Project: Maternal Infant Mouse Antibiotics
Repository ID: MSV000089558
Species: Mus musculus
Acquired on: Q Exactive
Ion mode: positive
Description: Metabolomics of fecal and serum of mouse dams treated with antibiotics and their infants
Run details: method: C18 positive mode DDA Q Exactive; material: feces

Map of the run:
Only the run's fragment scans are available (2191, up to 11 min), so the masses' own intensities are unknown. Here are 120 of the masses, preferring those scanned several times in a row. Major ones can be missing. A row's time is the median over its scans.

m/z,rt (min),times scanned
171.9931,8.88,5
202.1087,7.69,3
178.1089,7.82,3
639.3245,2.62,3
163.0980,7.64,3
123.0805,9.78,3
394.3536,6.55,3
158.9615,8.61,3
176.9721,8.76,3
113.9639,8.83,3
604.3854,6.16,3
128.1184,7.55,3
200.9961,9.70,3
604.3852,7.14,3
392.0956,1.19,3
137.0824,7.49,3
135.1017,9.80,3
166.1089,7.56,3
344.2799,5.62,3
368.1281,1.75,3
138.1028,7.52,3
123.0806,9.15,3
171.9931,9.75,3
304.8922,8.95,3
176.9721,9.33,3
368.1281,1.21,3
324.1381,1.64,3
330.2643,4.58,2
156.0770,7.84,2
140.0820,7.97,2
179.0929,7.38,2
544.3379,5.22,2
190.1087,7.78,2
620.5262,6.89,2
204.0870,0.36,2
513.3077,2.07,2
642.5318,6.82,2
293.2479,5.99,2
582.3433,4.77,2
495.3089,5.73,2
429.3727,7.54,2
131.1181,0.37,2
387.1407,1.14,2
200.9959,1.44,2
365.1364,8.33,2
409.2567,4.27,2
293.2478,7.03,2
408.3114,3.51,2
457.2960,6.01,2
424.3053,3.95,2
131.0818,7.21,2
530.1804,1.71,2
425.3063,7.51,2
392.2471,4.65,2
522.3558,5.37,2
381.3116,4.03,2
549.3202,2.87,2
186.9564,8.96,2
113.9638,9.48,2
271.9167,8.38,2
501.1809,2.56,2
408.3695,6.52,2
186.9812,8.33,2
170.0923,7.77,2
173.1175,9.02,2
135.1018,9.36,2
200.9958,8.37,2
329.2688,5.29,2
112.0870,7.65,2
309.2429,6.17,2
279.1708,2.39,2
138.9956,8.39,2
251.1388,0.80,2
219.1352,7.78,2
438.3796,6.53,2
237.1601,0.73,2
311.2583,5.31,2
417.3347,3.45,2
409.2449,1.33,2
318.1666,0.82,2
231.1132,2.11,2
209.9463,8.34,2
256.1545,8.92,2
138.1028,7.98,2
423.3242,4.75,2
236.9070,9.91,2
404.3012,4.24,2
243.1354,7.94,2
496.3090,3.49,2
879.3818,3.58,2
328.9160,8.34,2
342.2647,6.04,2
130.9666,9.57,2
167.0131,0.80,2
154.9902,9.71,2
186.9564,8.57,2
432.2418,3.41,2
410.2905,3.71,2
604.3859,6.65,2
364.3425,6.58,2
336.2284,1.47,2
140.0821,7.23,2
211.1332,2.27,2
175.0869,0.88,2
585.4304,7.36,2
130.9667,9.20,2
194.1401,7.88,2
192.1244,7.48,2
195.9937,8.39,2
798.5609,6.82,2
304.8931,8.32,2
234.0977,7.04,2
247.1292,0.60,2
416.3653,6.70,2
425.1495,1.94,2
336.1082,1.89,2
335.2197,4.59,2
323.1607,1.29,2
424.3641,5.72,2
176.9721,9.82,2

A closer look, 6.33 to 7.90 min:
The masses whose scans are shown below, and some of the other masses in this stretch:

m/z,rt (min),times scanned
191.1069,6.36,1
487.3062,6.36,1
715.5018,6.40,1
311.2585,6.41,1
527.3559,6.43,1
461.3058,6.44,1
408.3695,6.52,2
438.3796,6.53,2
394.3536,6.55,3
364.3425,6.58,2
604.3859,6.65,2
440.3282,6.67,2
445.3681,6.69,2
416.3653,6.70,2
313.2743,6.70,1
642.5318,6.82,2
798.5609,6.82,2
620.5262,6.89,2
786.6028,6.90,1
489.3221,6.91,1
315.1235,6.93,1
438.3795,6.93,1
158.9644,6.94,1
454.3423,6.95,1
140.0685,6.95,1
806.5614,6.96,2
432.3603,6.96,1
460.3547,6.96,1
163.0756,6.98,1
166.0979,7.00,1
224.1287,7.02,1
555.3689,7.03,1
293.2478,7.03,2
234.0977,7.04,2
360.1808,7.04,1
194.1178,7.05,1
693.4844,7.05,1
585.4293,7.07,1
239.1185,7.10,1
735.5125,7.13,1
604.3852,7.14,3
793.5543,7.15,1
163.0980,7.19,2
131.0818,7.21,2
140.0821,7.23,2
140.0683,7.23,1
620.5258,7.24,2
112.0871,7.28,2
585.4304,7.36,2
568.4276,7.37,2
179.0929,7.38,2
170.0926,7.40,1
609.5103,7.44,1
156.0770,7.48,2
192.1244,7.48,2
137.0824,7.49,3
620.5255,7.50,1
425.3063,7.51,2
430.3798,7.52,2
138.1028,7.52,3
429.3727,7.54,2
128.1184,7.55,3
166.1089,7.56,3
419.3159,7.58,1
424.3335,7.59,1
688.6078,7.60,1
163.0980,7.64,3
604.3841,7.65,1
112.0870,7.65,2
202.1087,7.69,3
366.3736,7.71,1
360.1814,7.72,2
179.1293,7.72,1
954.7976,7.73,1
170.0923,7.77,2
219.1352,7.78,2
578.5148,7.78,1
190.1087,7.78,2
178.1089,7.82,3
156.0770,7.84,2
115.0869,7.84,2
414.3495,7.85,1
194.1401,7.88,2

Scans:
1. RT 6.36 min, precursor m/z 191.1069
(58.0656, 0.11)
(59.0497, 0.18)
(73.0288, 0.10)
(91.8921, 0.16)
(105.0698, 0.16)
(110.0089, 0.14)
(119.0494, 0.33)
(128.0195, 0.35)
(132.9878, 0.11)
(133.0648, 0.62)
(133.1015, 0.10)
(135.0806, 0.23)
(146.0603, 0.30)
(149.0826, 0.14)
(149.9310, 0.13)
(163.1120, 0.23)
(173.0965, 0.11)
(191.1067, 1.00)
Composition C12H15O2+; not identified further. Confidence 0.96.
Assigned peaks: 59.0497: C3H7O+; 73.0288: C3H5O2+; 105.0698: C8H9+ (loss of C4H6O2); 119.0494: C8H7O+ (loss of C4H8O); 133.0648: C9H9O+ (loss of C3H6O); 133.1015: C10H13+ (loss of C2H2O2); 135.0806: C9H11O+ (loss of C3H4O); 163.1120: C11H15O+ (loss of CO); 173.0965: C12H13O+ (loss of H2O); 191.1067: C12H15O2+ precursor

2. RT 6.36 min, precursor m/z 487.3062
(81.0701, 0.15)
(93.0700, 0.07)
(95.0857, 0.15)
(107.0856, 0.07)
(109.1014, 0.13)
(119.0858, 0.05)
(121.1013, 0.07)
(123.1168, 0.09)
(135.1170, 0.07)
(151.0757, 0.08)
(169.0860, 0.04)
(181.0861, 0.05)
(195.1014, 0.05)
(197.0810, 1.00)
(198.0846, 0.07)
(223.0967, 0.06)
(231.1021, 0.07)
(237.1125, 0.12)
Composition C29H43O6+; not identified further. Confidence 1.00. Likely class: Prenol lipids.
Assigned peaks: 81.0701: C6H9+; 93.0700: C7H9+; 95.0857: C7H11+; 107.0856: C8H11+; 109.1014: C8H13+; 119.0858: C9H11+; 121.1013: C9H13+; 123.1168: C9H15+; 135.1170: C10H15+; 151.0757: C9H11O2+; 169.0860: C9H13O3+; 181.0861: C10H13O3+; 195.1014: C11H15O3+; 197.0810: C10H13O4+; 223.0967: C12H15O4+; 231.1021: C14H15O3+; 237.1125: C13H17O4+

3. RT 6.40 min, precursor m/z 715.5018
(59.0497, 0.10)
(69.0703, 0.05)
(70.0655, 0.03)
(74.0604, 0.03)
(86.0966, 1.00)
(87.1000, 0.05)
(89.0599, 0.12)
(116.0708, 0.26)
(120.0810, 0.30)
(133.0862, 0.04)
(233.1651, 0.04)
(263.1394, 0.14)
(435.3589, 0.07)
Ion C40H67N4O7+, likely [M+H]+ of C40H66N4O7; structure open. Confidence 0.93. Likely class: Polypeptides.
Assigned peaks: 59.0497: C3H7O+; 69.0703: C5H9+; 86.0966: C5H12N+; 116.0708: C5H10NO2+; 120.0810: C8H10N+; 233.1651: C14H21N2O+; 263.1394: C14H19N2O3+; 435.3589: C26H47N2O3+

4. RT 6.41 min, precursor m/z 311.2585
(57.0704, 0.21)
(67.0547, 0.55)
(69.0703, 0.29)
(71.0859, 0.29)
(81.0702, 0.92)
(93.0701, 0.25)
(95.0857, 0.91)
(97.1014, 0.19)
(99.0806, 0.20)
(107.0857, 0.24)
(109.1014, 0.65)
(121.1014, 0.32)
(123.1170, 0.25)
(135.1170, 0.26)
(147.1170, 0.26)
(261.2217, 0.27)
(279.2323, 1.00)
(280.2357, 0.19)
Composition C19H35O3+; not identified further. Confidence 1.00. Likely class: Fatty Acyls.
Assigned peaks: 57.0704: C4H9+; 67.0547: C5H7+; 69.0703: C5H9+; 71.0859: C5H11+; 81.0702: C6H9+; 93.0701: C7H9+; 95.0857: C7H11+; 97.1014: C7H13+; 99.0806: C6H11O+; 107.0857: C8H11+; 109.1014: C8H13+; 121.1014: C9H13+; 123.1170: C9H15+; 135.1170: C10H15+; 147.1170: C11H15+; 261.2217: C18H29O+; 279.2323: C18H31O2+ (loss of CH4O)

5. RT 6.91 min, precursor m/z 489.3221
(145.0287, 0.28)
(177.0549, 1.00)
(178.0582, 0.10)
Tentative composition C29H45O6+. Confidence 0.72. Likely class: Cinnamic acids and derivatives.
Assigned peaks: 145.0287: C9H5O2+; 177.0549: C10H9O3+

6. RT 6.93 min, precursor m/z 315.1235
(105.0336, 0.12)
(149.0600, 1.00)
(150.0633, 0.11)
[M+H]+ of C18H18O5, probably Diethylene glycol dibenzoate, O=C(OCCOCCOC(=O)c1ccccc1)c1ccccc1. Confidence 0.84.
Assigned peaks: 105.0336: C7H5O+ benzoyl; 149.0600: C9H9O2+
Candidates for C18H18O5 [M+H]+, with the chance of each: Diethylene glycol dibenzoate, O=C(OCCOCCOC(=O)c1ccccc1)c1ccccc1 0.84; something else 0.16

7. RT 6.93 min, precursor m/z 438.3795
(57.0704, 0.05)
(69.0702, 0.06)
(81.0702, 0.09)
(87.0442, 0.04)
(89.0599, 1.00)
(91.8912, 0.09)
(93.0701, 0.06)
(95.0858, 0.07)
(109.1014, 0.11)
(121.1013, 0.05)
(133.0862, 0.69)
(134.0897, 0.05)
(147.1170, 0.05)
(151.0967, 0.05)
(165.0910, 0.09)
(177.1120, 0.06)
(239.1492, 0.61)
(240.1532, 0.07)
Ion C23H52NO6+, likely [M+NH4]+ of C23H48O6; structure open. Confidence 0.86. Likely class: Organooxygen compounds.
Assigned peaks: 57.0704: C4H9+; 69.0702: C5H9+; 81.0702: C6H9+; 87.0442: C4H7O2+; 93.0701: C7H9+; 95.0858: C7H11+; 109.1014: C8H13+; 121.1013: C9H13+; 147.1170: C11H15+; 151.0967: C6H15O4+; 165.0910: C10H13O2+; 239.1492: C10H23O6+
Candidates for C23H48O6 [M+NH4]+, with the chance of each: 2-[2-[2-[2-(2-tridecoxyethoxy)ethoxy]ethoxy]ethoxy]ethanol, CCCCCCCCCCCCCOCCOCCOCCOCCOCCO 0.13; CCCCCCCCCCCC(C)OCCOCCOCCOCCOCCO (in silico) 0.08; CCCCCCCC(CCCCC)OCCOCCOCCOCCOCCO 0.03; something else 0.76

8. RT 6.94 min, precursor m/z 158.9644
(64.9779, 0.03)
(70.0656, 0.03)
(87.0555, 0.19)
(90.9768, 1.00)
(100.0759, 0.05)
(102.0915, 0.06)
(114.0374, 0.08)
Likely salt cluster ion. This scan alone may not settle the call. Confidence 0.78.

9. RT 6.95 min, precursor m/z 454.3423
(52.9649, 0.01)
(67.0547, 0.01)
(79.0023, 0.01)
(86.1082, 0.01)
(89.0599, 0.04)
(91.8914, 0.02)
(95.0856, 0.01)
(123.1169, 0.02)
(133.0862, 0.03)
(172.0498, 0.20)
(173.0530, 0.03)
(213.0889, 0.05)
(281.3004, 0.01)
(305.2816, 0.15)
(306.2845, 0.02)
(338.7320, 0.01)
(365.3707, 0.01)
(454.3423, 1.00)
By mass alone: 133.0862 C6H13O3+, 123.1169 C9H15+, 95.0856 C7H11+, 89.0599 C4H9O2+, 67.0547 C5H7+. Possible markers: 89.0599 (polyethylene glycol unit).

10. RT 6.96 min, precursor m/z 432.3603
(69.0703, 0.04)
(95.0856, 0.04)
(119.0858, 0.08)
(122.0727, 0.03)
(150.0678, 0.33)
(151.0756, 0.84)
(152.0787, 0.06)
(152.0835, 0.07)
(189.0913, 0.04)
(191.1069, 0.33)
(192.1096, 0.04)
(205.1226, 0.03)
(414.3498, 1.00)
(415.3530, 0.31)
Precursor loses H2O to 414.3498. Candidate ion formulas, none certain: C26H46N3O2+, score 0.52. If right, neutral C26H45N3O2, [M+H]+. Under C26H46N3O2+: fragments: 414.3498 C26H44N3O+, 191.1069 C12H15O2+, 151.0756 C9H11O2+, 119.0858 C9H11+, 69.0703 C5H9+.

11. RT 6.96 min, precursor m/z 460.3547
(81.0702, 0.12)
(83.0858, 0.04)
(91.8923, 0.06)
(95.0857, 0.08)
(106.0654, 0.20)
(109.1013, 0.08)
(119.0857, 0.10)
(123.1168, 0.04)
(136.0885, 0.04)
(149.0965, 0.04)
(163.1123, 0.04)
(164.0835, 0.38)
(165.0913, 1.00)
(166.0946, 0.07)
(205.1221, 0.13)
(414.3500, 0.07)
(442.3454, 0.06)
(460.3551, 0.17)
Candidate ion formulas, none certain: C25H51NO4P+, score 0.66; C27H46N3O3+, score 0.31. If right, neutral C25H50NO4P, [M+H]+. Under C25H51NO4P+: fragments: 442.3454 C25H49NO3P+, 163.1123 C11H15O+, 149.0965 C10H13O+, 123.1168 C9H15+, 119.0857 C9H11+, 109.1013 C8H13+, 106.0654 C7H8N+, 95.0857 C7H11+, 81.0702 C6H9+.

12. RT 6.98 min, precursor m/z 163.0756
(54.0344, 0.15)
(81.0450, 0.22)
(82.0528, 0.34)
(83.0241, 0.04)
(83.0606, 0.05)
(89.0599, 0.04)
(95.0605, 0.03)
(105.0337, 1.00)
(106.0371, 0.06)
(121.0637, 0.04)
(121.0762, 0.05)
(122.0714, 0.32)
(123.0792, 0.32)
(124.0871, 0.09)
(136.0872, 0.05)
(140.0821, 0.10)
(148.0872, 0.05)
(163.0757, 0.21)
Composition C10H11O2+; not identified further. Possibly formed in the source.

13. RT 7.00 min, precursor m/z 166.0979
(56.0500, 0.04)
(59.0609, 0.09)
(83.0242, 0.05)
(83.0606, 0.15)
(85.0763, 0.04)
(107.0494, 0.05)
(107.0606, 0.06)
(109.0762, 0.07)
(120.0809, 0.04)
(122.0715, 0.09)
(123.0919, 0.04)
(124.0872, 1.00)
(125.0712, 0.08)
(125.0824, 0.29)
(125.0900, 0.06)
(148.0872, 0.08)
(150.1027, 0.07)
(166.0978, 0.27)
Ion C8H12N3O+, likely [M+H]+ of C8H11N3O; structure open. Confidence 0.89.
Assigned peaks: 59.0609: C2H7N2+; 83.0242: C3H3N2O+ (loss of C5H9N); 83.0606: C4H7N2+ (loss of C4H5NO); 107.0494: C7H7O+ (loss of CH5N3); 107.0606: C6H7N2+ (loss of C2H5NO); 109.0762: C6H9N2+ (loss of C2H3NO); 122.0715: C6H8N3+ (loss of C2H4O); 124.0872: C6H10N3+ (loss of C2H2O); 125.0712: C6H9N2O+ (loss of C2H3N); 148.0872: C8H10N3+ (loss of H2O); 166.0978: C8H12N3O+ precursor
Candidates for C8H11N3O [M+H]+, with the chance of each: N-(2,5-dimethylpyrimidin-4-yl)acetamide, CC(=O)Nc1nc(C)ncc1C (in silico) 0.09; CC(=O)Nc1cnc(C)nc1C (in silico) 0.04; CC(=O)Nc1nc(C)cnc1C (in silico) 0.04; something else 0.83

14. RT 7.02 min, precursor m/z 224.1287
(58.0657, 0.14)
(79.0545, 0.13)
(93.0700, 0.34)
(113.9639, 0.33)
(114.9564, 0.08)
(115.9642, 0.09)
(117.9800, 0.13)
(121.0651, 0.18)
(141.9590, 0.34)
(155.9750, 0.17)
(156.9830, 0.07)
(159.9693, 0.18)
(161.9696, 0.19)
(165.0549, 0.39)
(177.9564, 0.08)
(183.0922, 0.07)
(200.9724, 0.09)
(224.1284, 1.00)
Tentative composition C12H18NO3+.

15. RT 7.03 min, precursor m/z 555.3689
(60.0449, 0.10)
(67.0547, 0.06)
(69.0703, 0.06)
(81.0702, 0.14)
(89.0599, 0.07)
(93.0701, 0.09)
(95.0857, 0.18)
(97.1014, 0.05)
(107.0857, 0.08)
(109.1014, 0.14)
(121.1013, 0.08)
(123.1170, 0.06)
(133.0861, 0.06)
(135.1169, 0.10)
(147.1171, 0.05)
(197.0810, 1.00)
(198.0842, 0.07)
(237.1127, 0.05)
Composition C34H51O6+; not identified further. This scan alone may not settle the call. Confidence 0.92.
Assigned peaks: 67.0547: C5H7+; 69.0703: C5H9+; 81.0702: C6H9+; 93.0701: C7H9+; 95.0857: C7H11+; 97.1014: C7H13+; 107.0857: C8H11+; 109.1014: C8H13+; 121.1013: C9H13+; 123.1170: C9H15+; 135.1169: C10H15+; 147.1171: C11H15+; 197.0810: C10H13O4+; 237.1127: C13H17O4+

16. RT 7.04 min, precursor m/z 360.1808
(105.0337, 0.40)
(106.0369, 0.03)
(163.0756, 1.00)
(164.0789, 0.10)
[M+NH4]+ of C20H22O5; best candidate, uncertain: Di(propylene glycol) dibenzoate, CC(COCC(C)OC(=O)c1ccccc1)OC(=O)c1ccccc1. Confidence 0.63. Likely class: Benzene and substituted derivatives.
Assigned peaks: 105.0337: C7H5O+; 163.0756: C10H11O2+
Candidates for C20H22O5 [M+NH4]+, with the chance of each: Di(propylene glycol) dibenzoate, CC(COCC(C)OC(=O)c1ccccc1)OC(=O)c1ccccc1 0.63; 2-(2-benzoyloxypropoxy)propyl benzoate, CC(COC(=O)c1ccccc1)OCC(C)OC(=O)c1ccccc1 0.14; 2-(1-benzoyloxypropan-2-yloxy)propyl benzoate, CC(COC(=O)c1ccccc1)OC(C)COC(=O)c1ccccc1 0.06; 3-(3-benzoyloxypropoxy)propyl benzoate, O=C(OCCCOCCCOC(=O)c1ccccc1)c1ccccc1 0.04; something else 0.13

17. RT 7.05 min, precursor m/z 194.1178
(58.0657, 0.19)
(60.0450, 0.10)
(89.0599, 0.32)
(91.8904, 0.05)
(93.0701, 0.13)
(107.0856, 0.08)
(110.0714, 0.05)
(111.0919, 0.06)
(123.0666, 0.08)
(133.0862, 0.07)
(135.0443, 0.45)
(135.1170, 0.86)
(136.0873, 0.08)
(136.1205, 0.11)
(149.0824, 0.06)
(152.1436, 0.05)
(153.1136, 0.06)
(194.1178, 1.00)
Tentative composition C11H16NO2+. This scan alone may not settle the call. Confidence 0.78.
Assigned peaks: 58.0657: C3H8N+; 60.0450: C2H6NO+; 93.0701: C7H9+; 107.0856: C8H11+ (loss of C3H5NO2); 135.0443: C8H7O2+ (loss of C3H9N); 135.1170: C10H15+ (loss of CHNO2); 194.1178: C11H16NO2+ precursor
Candidates, with the chance of each: (3-carboxyphenyl)methyl-trimethylazanium, C[N+](C)(C)Cc1cccc(C(=O)O)c1 as [M]+ 0.24; (4-carboxyphenyl)methyl-trimethylazanium, C[N+](C)(C)Cc1ccc(C(=O)O)cc1 as [M]+ 0.13; 1,3-Benzodioxolylbutanamine, CCC(N)Cc1ccc2c(c1)OCO2 as [M+H]+ 0.05; something else 0.58

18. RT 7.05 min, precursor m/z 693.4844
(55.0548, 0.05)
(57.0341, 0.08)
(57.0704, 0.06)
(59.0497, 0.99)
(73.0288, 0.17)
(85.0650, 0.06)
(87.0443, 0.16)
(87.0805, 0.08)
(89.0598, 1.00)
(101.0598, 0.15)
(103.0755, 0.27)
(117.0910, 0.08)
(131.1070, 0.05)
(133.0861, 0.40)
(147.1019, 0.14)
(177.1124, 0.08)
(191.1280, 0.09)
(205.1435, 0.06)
Tentative composition C32H70NO14+. The selected precursor is its M+1 isotope peak. Confidence 0.50.

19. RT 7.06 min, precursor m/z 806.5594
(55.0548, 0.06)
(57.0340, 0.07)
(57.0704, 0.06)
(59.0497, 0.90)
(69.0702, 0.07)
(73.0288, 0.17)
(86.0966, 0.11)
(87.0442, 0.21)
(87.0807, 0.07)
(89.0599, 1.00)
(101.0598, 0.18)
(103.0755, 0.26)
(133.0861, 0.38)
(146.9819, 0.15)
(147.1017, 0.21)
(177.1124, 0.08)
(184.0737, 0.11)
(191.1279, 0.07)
By mass alone: 147.1017 C7H15O3+, 133.0861 C6H13O3+, 103.0755 C5H11O2+, 101.0598 C5H9O2+, 89.0599 C4H9O2+, 87.0807 C5H11O+, 87.0442 C4H7O2+, 86.0966 C5H12N+, 73.0288 C3H5O2+, 69.0702 C5H9+, 59.0497 C3H7O+, 57.0704 C4H9+, 57.0340 C3H5O+, 55.0548 C4H7+. Possible markers: 133.0861 (polyethylene glycol unit), 89.0599 (polyethylene glycol unit).

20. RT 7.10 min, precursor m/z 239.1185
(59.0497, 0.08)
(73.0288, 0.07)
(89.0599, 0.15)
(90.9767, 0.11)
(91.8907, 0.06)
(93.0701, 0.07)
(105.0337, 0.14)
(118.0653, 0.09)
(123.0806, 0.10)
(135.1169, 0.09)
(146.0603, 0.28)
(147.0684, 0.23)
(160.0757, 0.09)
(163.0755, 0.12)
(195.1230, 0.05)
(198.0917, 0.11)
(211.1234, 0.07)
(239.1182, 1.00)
Tentative composition C15H15N2O+. This scan alone may not settle the call. Confidence 0.81.
Assigned peaks: 59.0497: C3H7O+; 93.0701: C7H9+; 105.0337: C7H5O+; 118.0653: C8H8N+; 123.0806: C8H11O+; 146.0603: C9H8NO+ (loss of C6H7N); 147.0684: C9H9NO+•; 160.0757: C10H10NO+ (loss of C5H5N); 198.0917: C13H12NO+ (loss of C2H3N); 211.1234: C14H15N2+ (loss of CO); 239.1182: C15H15N2O+ precursor

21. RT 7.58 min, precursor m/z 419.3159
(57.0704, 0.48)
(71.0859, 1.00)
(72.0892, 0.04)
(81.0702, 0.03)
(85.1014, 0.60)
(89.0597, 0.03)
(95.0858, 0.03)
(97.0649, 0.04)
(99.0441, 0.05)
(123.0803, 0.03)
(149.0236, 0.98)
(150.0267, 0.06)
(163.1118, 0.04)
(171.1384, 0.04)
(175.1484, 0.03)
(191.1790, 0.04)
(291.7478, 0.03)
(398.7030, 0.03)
Candidate ion formulas, none certain: C26H43O4+, score 0.90. Under C26H43O4+: fragments: 163.1118 C11H15O+, 149.0236 C8H5O3+, 99.0441 C5H7O2+, 97.0649 C6H9O+, 85.1014 C6H13+, 71.0859 C5H11+, 57.0704 C4H9+.

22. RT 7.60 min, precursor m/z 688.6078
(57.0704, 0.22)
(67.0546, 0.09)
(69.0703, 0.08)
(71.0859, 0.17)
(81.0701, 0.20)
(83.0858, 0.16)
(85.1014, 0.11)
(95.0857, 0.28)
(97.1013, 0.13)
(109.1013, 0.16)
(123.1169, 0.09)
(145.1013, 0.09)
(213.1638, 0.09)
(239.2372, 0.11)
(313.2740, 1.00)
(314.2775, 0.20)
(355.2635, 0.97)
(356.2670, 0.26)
Ion C40H82NO7+, likely [M+NH4]+ of C40H78O7; structure open. Confidence 0.86. Likely class: Glycerolipids.
Assigned peaks: 57.0704: C4H9+; 67.0546: C5H7+; 69.0703: C5H9+; 71.0859: C5H11+; 81.0701: C6H9+; 83.0858: C6H11+; 85.1014: C6H13+; 95.0857: C7H11+; 97.1013: C7H13+; 109.1013: C8H13+; 123.1169: C9H15+; 145.1013: C11H13+; 213.1638: C16H21+; 239.2372: C16H31O+; 313.2740: C19H37O3+; 355.2635: C24H35O2+
Candidates for C40H78O7 [M+NH4]+, with the chance of each: CCCCCCCCCCCCCCCCCC(=O)OCC(O)COCC(O)COC(=O)CCCCCCCCCCCCCCC (in silico) 0.06; CCCCCCCCCCCCCCCCCC(=O)OCC(COC(=O)CCCCCCCCCCCCCCC)OCC(O)CO 0.04; CCCCCCCCCCCCCCCCCC(=O)OCC(CO)OC(CO)COC(=O)CCCCCCCCCCCCCCC 0.04; something else 0.86

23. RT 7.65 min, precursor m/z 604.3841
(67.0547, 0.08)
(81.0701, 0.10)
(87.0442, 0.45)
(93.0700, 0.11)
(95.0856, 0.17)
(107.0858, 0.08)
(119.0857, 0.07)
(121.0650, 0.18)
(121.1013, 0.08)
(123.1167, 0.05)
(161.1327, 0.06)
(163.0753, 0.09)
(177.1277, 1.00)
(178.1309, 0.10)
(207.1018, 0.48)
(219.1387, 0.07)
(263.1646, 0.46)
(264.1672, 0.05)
[M+NH4]+ of C34H50O8, probably Cc1cc(CCC(=O)OCCOCCOCCOC(=O)CCc2cc(C)c(O)c(C(C)(C)C)c2)cc(C(C)(C)C)c1O. Confidence 0.81. Likely class: Benzene and substituted derivatives.
Assigned peaks: 67.0547: C5H7+; 81.0701: C6H9+; 87.0442: C4H7O2+; 93.0700: C7H9+; 95.0856: C7H11+; 107.0858: C8H11+; 119.0857: C9H11+; 121.0650: C8H9O+; 121.1013: C9H13+; 123.1167: C9H15+; 161.1327: C12H17+; 163.0753: C10H11O2+; 177.1277: C12H17O+; 207.1018: C12H15O3+; 219.1387: C14H19O2+; 263.1646: C16H23O3+
Candidates for C34H50O8 [M+NH4]+, with the chance of each: Cc1cc(CCC(=O)OCCOCCOCCOC(=O)CCc2cc(C)c(O)c(C(C)(C)C)c2)cc(C(C)(C)C)c1O 0.81; something else 0.19

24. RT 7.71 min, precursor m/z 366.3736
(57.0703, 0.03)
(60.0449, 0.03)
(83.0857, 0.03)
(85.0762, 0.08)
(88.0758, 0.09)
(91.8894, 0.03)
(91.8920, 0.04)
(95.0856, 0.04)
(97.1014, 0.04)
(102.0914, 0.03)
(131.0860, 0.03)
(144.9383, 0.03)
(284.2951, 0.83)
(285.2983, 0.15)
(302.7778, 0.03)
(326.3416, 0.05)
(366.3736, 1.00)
Ion C24H48NO+, likely [M+H]+ of C24H47NO; structure open. Confidence 0.83.
Assigned peaks: 83.0857: C6H11+; 88.0758: C4H10NO+; 95.0856: C7H11+; 97.1014: C7H13+; 284.2951: C18H38NO+ (loss of C6H10); 326.3416: C21H44NO+ (loss of C3H4); 366.3736: C24H48NO+ precursor
Candidates for C24H47NO [M+H]+, with the chance of each: N-cyclohexyloctadecanamide, CCCCCCCCCCCCCCCCCC(=O)NC1CCCCC1 0.28; something else 0.72

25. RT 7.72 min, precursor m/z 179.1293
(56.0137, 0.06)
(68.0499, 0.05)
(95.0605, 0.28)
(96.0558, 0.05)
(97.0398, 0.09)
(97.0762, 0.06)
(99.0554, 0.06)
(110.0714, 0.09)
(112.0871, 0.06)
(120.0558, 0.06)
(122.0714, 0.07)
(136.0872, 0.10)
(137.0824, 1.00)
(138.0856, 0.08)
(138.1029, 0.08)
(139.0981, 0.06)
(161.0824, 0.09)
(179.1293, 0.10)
Ion C9H15N4+, likely [M+H]+ of C9H14N4; structure open. Confidence 0.71.
Assigned peaks: 68.0499: C4H6N+; 95.0605: C5H7N2+ (loss of C4H8N2); 96.0558: C4H6N3+ (loss of C5H9N); 97.0762: C5H9N2+ (loss of C4H6N2); 110.0714: C5H8N3+ (loss of C4H7N); 112.0871: C5H10N3+ (loss of C4H5N); 120.0558: C6H6N3+ (loss of C3H9N); 122.0714: C6H8N3+ (loss of C3H7N); 136.0872: C7H10N3+ (loss of C2H5N); 137.0824: C6H9N4+ (loss of C3H6); 138.1029: C7H12N3+ (loss of C2H3N); 139.0981: C6H11N4+ (loss of C3H4); 179.1293: C9H15N4+ precursor

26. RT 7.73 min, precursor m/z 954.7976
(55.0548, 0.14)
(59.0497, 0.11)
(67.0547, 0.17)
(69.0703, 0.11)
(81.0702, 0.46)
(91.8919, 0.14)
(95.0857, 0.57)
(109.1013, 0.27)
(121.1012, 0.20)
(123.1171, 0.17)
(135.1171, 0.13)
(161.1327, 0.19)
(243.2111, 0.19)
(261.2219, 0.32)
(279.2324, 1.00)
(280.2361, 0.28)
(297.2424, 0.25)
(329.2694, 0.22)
By mass alone: 161.1327 C12H17+, 135.1171 C10H15+, 123.1171 C9H15+, 121.1012 C9H13+, 109.1013 C8H13+, 95.0857 C7H11+, 81.0702 C6H9+, 69.0703 C5H9+, 67.0547 C5H7+, 59.0497 C3H7O+, 55.0548 C4H7+.

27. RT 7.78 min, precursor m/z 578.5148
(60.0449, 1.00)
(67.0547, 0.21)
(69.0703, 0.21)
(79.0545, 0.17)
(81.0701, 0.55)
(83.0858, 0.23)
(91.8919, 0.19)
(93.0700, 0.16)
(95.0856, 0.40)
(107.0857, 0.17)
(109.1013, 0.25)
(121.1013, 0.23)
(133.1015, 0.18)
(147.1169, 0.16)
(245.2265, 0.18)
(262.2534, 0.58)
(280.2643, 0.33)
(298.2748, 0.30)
Tentative composition C36H68NO4+. Confidence 0.78.
Assigned peaks: 60.0449: C2H6NO+; 67.0547: C5H7+; 69.0703: C5H9+; 79.0545: C6H7+; 81.0701: C6H9+; 83.0858: C6H11+; 93.0700: C7H9+; 95.0856: C7H11+; 107.0857: C8H11+; 109.1013: C8H13+; 121.1013: C9H13+; 133.1015: C10H13+; 147.1169: C11H15+; 245.2265: C18H29+; 262.2534: C18H32N+; 280.2643: C18H34NO+; 298.2748: C18H36NO2+

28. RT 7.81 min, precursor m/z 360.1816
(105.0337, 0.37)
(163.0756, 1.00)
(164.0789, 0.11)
[M+NH4]+ of C20H22O5; best candidate, uncertain: Di(propylene glycol) dibenzoate, CC(COCC(C)OC(=O)c1ccccc1)OC(=O)c1ccccc1. Confidence 0.63. Likely class: Benzene and substituted derivatives.
Assigned peaks: 105.0337: C7H5O+; 163.0756: C10H11O2+
Candidates for C20H22O5 [M+NH4]+, with the chance of each: Di(propylene glycol) dibenzoate, CC(COCC(C)OC(=O)c1ccccc1)OC(=O)c1ccccc1 0.63; 2-(2-benzoyloxypropoxy)propyl benzoate, CC(COC(=O)c1ccccc1)OCC(C)OC(=O)c1ccccc1 0.14; 2-(1-benzoyloxypropan-2-yloxy)propyl benzoate, CC(COC(=O)c1ccccc1)OC(C)COC(=O)c1ccccc1 0.06; 3-(3-benzoyloxypropoxy)propyl benzoate, O=C(OCCCOCCCOC(=O)c1ccccc1)c1ccccc1 0.04; something else 0.13

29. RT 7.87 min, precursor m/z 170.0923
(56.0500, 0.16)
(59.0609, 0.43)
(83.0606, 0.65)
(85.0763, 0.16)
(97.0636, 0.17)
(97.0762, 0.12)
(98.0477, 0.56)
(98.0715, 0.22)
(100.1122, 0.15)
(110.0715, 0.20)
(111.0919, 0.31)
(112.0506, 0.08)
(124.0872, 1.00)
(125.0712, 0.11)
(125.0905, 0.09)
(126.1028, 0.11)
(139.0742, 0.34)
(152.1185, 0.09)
Ion C7H12N3O2+, likely [M+H]+ of C7H11N3O2; structure open. Confidence 0.76.
Assigned peaks: 56.0500: C3H6N+; 59.0609: C2H7N2+; 83.0606: C4H7N2+ (loss of C3H5NO2); 85.0763: C4H9N2+ (loss of C3H3NO2); 97.0762: C5H9N2+ (loss of C2H3NO2); 98.0715: C4H8N3+ (loss of C3H4O2); 110.0715: C5H8N3+ (loss of C2H4O2); 111.0919: C6H11N2+ (loss of CHNO2); 112.0506: C4H6N3O+ (loss of C3H6O); 124.0872: C6H10N3+ (loss of CH2O2); 125.0712: C6H9N2O+ (loss of CH3NO); 126.1028: C6H12N3+ (loss of CO2); 139.0742: C6H9N3O+•

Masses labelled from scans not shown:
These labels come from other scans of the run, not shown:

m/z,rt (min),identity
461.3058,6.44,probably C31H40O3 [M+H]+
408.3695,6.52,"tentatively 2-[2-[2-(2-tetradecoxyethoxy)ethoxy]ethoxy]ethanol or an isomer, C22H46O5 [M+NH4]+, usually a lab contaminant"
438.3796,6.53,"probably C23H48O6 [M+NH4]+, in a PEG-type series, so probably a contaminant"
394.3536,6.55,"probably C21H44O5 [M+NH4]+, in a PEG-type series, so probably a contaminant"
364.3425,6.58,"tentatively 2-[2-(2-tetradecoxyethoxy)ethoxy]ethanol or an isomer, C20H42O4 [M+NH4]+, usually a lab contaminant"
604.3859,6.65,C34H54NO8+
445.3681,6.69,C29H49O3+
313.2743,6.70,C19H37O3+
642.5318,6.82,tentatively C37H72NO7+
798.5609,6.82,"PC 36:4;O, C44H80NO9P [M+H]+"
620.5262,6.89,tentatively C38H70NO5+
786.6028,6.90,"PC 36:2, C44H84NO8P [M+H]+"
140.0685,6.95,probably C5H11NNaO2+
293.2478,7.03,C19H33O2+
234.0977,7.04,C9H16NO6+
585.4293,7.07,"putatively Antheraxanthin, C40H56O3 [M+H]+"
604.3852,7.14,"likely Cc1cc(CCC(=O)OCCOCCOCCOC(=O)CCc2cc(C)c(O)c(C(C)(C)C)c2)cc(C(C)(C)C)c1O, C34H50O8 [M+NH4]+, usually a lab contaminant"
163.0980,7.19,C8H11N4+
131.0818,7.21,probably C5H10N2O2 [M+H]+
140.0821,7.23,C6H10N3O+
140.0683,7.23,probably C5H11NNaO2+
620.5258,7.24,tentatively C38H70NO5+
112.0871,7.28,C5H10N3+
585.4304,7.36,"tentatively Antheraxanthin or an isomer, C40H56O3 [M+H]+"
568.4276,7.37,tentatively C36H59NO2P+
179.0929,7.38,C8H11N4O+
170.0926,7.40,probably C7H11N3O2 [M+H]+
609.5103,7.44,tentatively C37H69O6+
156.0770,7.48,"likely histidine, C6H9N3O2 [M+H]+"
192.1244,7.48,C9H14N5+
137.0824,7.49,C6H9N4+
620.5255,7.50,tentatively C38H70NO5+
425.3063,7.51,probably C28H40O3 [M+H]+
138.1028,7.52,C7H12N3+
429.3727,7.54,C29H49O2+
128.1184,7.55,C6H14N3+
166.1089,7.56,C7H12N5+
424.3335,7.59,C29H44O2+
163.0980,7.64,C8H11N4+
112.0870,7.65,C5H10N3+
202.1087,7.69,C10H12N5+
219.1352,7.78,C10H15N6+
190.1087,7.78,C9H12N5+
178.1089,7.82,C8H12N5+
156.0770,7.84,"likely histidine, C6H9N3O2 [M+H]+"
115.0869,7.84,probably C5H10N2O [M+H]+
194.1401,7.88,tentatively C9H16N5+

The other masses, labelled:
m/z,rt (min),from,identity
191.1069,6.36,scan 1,C12H15O2+
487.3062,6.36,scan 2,C29H43O6+
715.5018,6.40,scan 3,probably C40H66N4O7 [M+H]+
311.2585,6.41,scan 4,C19H35O3+
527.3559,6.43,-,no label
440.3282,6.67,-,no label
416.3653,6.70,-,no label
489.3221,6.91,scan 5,tentatively C29H45O6+
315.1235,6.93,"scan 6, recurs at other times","likely Diethylene glycol dibenzoate, C18H18O5 [M+H]+, usually a lab contaminant (perhaps background, or a peak's tail)"
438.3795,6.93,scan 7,"probably C23H48O6 [M+NH4]+, in a PEG-type series, so probably a contaminant"
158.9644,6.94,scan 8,probably a salt cluster ion
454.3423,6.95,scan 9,no label
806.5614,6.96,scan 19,no label
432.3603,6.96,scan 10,no label
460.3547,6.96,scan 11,no label
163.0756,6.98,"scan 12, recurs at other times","probably C10H11O2+ (perhaps background, or a peak's tail)"
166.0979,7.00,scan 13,probably C8H11N3O [M+H]+
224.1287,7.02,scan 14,tentatively C12H18NO3+
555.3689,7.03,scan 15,probably C34H51O6+
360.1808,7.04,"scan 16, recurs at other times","tentatively Di(propylene glycol) dibenzoate, C20H22O5 [M+NH4]+, usually a lab contaminant (perhaps background, or a peak's tail)"
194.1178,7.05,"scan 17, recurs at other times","tentatively C11H16NO2+ (perhaps background, or a peak's tail)"
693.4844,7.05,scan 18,perhaps an isotope peak of C32H70NO14+
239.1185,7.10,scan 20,tentatively C15H15N2O+
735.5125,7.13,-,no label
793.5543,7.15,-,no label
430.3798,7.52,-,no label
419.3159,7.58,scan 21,no label
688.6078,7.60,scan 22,probably C40H78O7 [M+NH4]+
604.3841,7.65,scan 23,"likely Cc1cc(CCC(=O)OCCOCCOCCOC(=O)CCc2cc(C)c(O)c(C(C)(C)C)c2)cc(C(C)(C)C)c1O, C34H50O8 [M+NH4]+, usually a lab contaminant"
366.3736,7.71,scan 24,probably C24H47NO [M+H]+
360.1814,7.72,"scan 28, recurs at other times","tentatively Di(propylene glycol) dibenzoate, C20H22O5 [M+NH4]+, usually a lab contaminant (perhaps background, or a peak's tail)"
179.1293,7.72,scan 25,probably C9H14N4 [M+H]+
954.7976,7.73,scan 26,no label
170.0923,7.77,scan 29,probably C7H11N3O2 [M+H]+
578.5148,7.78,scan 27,tentatively C36H68NO4+
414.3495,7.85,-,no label